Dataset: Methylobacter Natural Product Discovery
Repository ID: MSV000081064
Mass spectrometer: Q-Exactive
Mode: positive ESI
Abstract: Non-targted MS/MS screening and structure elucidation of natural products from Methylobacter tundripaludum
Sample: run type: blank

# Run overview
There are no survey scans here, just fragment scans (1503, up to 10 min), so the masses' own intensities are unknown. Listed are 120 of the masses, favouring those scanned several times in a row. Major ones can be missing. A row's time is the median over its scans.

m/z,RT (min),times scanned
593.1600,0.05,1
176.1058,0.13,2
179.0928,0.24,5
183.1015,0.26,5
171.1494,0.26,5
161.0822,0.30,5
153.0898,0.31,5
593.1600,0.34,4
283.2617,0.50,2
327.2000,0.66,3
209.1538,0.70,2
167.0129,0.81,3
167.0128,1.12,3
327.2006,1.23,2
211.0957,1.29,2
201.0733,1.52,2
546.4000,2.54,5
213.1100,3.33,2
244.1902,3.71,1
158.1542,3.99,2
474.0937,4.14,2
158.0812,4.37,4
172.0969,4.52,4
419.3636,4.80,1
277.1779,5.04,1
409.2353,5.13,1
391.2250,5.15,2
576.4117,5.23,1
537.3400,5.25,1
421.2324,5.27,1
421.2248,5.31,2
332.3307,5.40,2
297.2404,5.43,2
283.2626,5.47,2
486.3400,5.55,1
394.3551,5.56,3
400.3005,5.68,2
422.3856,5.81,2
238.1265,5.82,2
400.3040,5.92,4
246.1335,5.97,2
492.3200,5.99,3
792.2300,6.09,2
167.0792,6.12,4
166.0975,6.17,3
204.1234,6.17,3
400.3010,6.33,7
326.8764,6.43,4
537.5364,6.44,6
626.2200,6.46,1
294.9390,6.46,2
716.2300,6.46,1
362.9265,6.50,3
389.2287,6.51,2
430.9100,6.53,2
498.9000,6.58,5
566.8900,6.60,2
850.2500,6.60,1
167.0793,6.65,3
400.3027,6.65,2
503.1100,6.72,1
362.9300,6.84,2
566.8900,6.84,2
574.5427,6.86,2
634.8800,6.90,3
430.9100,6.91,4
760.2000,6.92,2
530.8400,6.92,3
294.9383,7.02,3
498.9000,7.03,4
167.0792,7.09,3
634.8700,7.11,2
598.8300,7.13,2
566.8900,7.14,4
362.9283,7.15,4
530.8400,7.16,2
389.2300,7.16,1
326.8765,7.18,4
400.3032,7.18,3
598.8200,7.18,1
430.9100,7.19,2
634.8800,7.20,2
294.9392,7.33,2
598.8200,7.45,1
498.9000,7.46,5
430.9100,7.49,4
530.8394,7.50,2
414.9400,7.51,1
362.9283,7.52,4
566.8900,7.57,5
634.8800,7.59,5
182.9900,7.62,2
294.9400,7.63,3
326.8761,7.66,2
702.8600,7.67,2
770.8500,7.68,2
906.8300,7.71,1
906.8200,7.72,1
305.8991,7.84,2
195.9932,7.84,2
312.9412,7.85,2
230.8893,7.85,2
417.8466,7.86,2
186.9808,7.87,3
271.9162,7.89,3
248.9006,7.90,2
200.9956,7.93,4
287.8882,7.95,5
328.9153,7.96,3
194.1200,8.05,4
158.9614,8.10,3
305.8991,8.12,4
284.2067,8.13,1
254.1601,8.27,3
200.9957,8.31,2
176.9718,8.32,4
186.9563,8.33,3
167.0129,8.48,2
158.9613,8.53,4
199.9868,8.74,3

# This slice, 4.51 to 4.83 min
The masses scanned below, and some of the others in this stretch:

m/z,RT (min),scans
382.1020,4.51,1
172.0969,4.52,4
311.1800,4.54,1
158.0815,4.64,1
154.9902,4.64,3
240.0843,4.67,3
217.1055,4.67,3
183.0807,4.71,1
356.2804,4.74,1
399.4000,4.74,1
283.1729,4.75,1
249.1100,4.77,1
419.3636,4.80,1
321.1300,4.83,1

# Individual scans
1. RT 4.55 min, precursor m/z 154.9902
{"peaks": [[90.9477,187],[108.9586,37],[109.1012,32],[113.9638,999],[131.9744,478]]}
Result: Likely inorganic or metal-containing ion.

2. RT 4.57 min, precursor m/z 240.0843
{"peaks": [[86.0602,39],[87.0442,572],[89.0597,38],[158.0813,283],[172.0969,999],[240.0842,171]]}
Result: Formula candidates: C11H14NO5+, score 0.21. Low-mass fragments fit 87.0442 C4H7O2+.

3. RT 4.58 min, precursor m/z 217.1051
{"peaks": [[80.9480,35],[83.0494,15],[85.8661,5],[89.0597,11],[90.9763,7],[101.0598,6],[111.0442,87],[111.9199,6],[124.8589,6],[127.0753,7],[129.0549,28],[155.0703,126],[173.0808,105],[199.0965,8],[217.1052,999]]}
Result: Ion C10H17O5+, likely [M+H]+ of C10H16O5; structure open.
Peak formulas, by exact mass: 83.0494 C5H7O+ (loss of C5H10O4); 89.0597 C4H9O2+ (loss of C6H8O3); 101.0598 C5H9O2+ (loss of C5H8O3); 111.0442 C6H7O2+ (loss of C4H10O3); 127.0753 C7H11O2+ (loss of C3H6O3); 129.0549 C6H9O3+ (loss of C4H8O2); 155.0703 C8H11O3+ (loss of C2H6O2); 173.0808 C8H13O4+ (loss of C2H4O); 199.0965 C10H15O4+ (loss of H2O); 217.1052 C10H17O5+ precursor
Candidates, with the chance of each: Lactone G (AA-DEG), O=C1CCCCC(=O)OCCOCCO1 as [M+H]+: 29%; bis(2-hydroxyethyl) hexanedioate, O=C(CCCCC(=O)OCCO)OCCO as [M+H-H2O]+: 5%; not listed: 66%

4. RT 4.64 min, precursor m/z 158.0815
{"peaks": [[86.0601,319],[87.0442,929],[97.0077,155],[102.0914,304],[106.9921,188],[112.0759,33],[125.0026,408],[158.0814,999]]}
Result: Ion formula probably C7H12NO3+.
Peak formulas, by exact mass: 86.0601 C4H8NO+ (loss of C3H4O2); 87.0442 C4H7O2+ (loss of C3H5NO); 102.0914 C5H12NO+ (loss of C2O2); 158.0814 C7H12NO3+ precursor

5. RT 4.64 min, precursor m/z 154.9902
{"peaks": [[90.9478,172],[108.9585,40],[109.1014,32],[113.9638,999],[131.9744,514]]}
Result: Likely inorganic or metal-containing ion.

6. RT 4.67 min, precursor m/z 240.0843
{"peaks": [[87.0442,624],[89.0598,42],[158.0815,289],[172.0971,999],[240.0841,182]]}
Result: Formula candidates: C11H14NO5+, score 0.23. Low-mass fragments fit 87.0442 C4H7O2+.

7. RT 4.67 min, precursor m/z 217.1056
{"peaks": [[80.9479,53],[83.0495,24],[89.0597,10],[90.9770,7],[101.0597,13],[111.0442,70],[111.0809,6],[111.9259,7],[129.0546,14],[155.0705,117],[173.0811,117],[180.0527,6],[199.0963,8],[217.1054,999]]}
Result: Ion C10H17O5+, likely [M+H]+ of C10H16O5; structure open.
Peak formulas, by exact mass: 83.0495 C5H7O+ (loss of C5H10O4); 89.0597 C4H9O2+ (loss of C6H8O3); 101.0597 C5H9O2+ (loss of C5H8O3); 111.0442 C6H7O2+ (loss of C4H10O3); 111.0809 C7H11O+ (loss of C3H6O4); 129.0546 C6H9O3+ (loss of C4H8O2); 155.0705 C8H11O3+ (loss of C2H6O2); 173.0811 C8H13O4+ (loss of C2H4O); 199.0963 C10H15O4+ (loss of H2O); 217.1054 C10H17O5+ precursor
Candidates, with the chance of each: Lactone G (AA-DEG), O=C1CCCCC(=O)OCCOCCO1 as [M+H]+: 29%; bis(2-hydroxyethyl) hexanedioate, O=C(CCCCC(=O)OCCO)OCCO as [M+H-H2O]+: 5%; not listed: 66%

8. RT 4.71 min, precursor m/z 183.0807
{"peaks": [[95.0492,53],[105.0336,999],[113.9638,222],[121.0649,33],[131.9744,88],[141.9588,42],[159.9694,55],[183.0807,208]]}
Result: [M+H]+ of C13H10O: Benzophenone, O=C(c1ccccc1)c1ccccc1. Class: Benzene and substituted derivatives.
Peak formulas, by exact mass: 95.0492 C6H7O+ (loss of C7H4); 105.0336 C7H5O+ benzoyl; 183.0807 C13H11O+ precursor
Candidates for C13H10O [M+H]+, with the chance of each: Benzophenone, O=C(c1ccccc1)c1ccccc1: 94%; not listed: 6%

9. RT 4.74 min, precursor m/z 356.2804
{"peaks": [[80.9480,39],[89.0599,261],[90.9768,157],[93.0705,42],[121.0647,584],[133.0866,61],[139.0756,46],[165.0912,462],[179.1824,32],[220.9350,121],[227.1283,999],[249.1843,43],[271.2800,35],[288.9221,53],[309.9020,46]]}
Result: Ion C20H38NO4+, likely [M+NH4]+ of C20H34O4; structure open.
Peak formulas, by exact mass: 93.0705 C7H9+; 121.0647 C8H9O+; 139.0756 C8H11O2+; 165.0912 C10H13O2+; 227.1283 C12H19O4+ (loss of C8H19N)
Candidates for C20H34O4 [M+NH4]+, with the chance of each: CC(C)(C)CC(C)(C)c1ccc(OCCOCCOCCO)cc1: 21%; CCCCCC(C)(C)c1ccc(OCCOCCOCCO)cc1: 6%; not listed: 73%

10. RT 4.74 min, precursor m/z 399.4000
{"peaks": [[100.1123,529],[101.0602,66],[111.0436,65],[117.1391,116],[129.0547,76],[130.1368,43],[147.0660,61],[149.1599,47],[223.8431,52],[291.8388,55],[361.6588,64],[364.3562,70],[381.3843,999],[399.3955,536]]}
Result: Low-mass fragments fit 117.1391 C6H17N2+, 100.1123 C6H14N+.

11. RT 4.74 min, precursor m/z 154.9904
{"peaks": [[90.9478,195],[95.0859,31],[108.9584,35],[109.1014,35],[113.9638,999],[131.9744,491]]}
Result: Likely inorganic or metal-containing ion.

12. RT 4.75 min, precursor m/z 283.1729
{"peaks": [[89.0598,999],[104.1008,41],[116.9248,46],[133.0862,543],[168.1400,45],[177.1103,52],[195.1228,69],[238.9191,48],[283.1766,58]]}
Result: Ion formula probably C12H27O7+.
Peak formulas, by exact mass: 89.0598 C4H9O2+ (loss of C8H18O5); 133.0862 C6H13O3+ (loss of C6H14O4); 195.1228 C8H19O5+ (loss of C4H8O2); 283.1766 C12H27O7+ precursor
Candidates for C12H26O7 [M+H]+, with the chance of each: Hexaethylene glycol, OCCOCCOCCOCCOCCOCCO: 43%; not listed: 57%

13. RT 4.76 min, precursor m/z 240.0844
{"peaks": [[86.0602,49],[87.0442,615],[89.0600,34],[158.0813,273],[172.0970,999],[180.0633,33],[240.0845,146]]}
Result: Formula candidates: C11H14NO5+, score 0.23. Low-mass fragments fit 87.0442 C4H7O2+.

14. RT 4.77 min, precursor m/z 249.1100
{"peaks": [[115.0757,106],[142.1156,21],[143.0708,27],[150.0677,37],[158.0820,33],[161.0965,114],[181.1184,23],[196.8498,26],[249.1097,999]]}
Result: [M+Na]+ of C12H18O4; a weak lead is 1,6-Bis(acryloyloxy)hexane, C=CC(=O)OCCCCCCOC(=O)C=C or something close to it. This ion alone may not settle the call.
Peak formulas, by exact mass: 115.0757 C6H11O2+ (loss of C6H7NaO2); 143.0708 C7H11O3+ (loss of C5H7NaO); 161.0965 C11H13O+; 249.1097 C12H18NaO4+ precursor

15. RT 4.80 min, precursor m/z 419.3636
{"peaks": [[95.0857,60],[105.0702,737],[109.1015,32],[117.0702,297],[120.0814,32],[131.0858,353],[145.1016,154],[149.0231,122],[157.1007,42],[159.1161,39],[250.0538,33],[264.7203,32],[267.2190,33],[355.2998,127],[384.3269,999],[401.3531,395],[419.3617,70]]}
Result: Ion C26H47N2O2+, likely [M+H]+ of C26H46N2O2; structure open.
Peak formulas, by exact mass: 95.0857 C7H11+; 105.0702 C8H9+; 117.0702 C9H9+; 131.0858 C10H11+; 145.1016 C11H13+; 157.1007 C12H13+; 355.2998 C25H39O+; 384.3269 C26H42NO+ (loss of H2O + NH3); 401.3531 C26H45N2O+ (loss of H2O); 419.3617 C26H47N2O2+ precursor

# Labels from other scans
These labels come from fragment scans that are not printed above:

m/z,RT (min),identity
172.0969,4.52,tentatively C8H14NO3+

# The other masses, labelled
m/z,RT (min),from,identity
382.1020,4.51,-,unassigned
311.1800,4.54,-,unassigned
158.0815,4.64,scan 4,tentatively C7H12NO3+
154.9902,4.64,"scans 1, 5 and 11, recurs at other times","probably an inorganic or metal-containing ion (perhaps background, or a peak's tail)"
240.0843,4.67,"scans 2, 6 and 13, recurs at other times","unassigned (perhaps background, or a peak's tail)"
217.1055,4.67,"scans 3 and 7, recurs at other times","probably C10H16O5 [M+H]+ (perhaps background, or a peak's tail)"
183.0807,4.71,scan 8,"Benzophenone, C13H10O [M+H]+, usually a lab contaminant"
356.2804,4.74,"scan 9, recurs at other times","probably C20H34O4 [M+NH4]+ (perhaps background, or a peak's tail)"
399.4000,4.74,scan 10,unassigned
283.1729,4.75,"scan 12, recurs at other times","tentatively C12H27O7+ (perhaps background, or a peak's tail)"
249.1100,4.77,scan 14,"tentatively 1,6-Bis(acryloyloxy)hexane or an isomer, C12H18O4 [M+Na]+, usually a lab contaminant"
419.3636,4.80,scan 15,probably C26H46N2O2 [M+H]+
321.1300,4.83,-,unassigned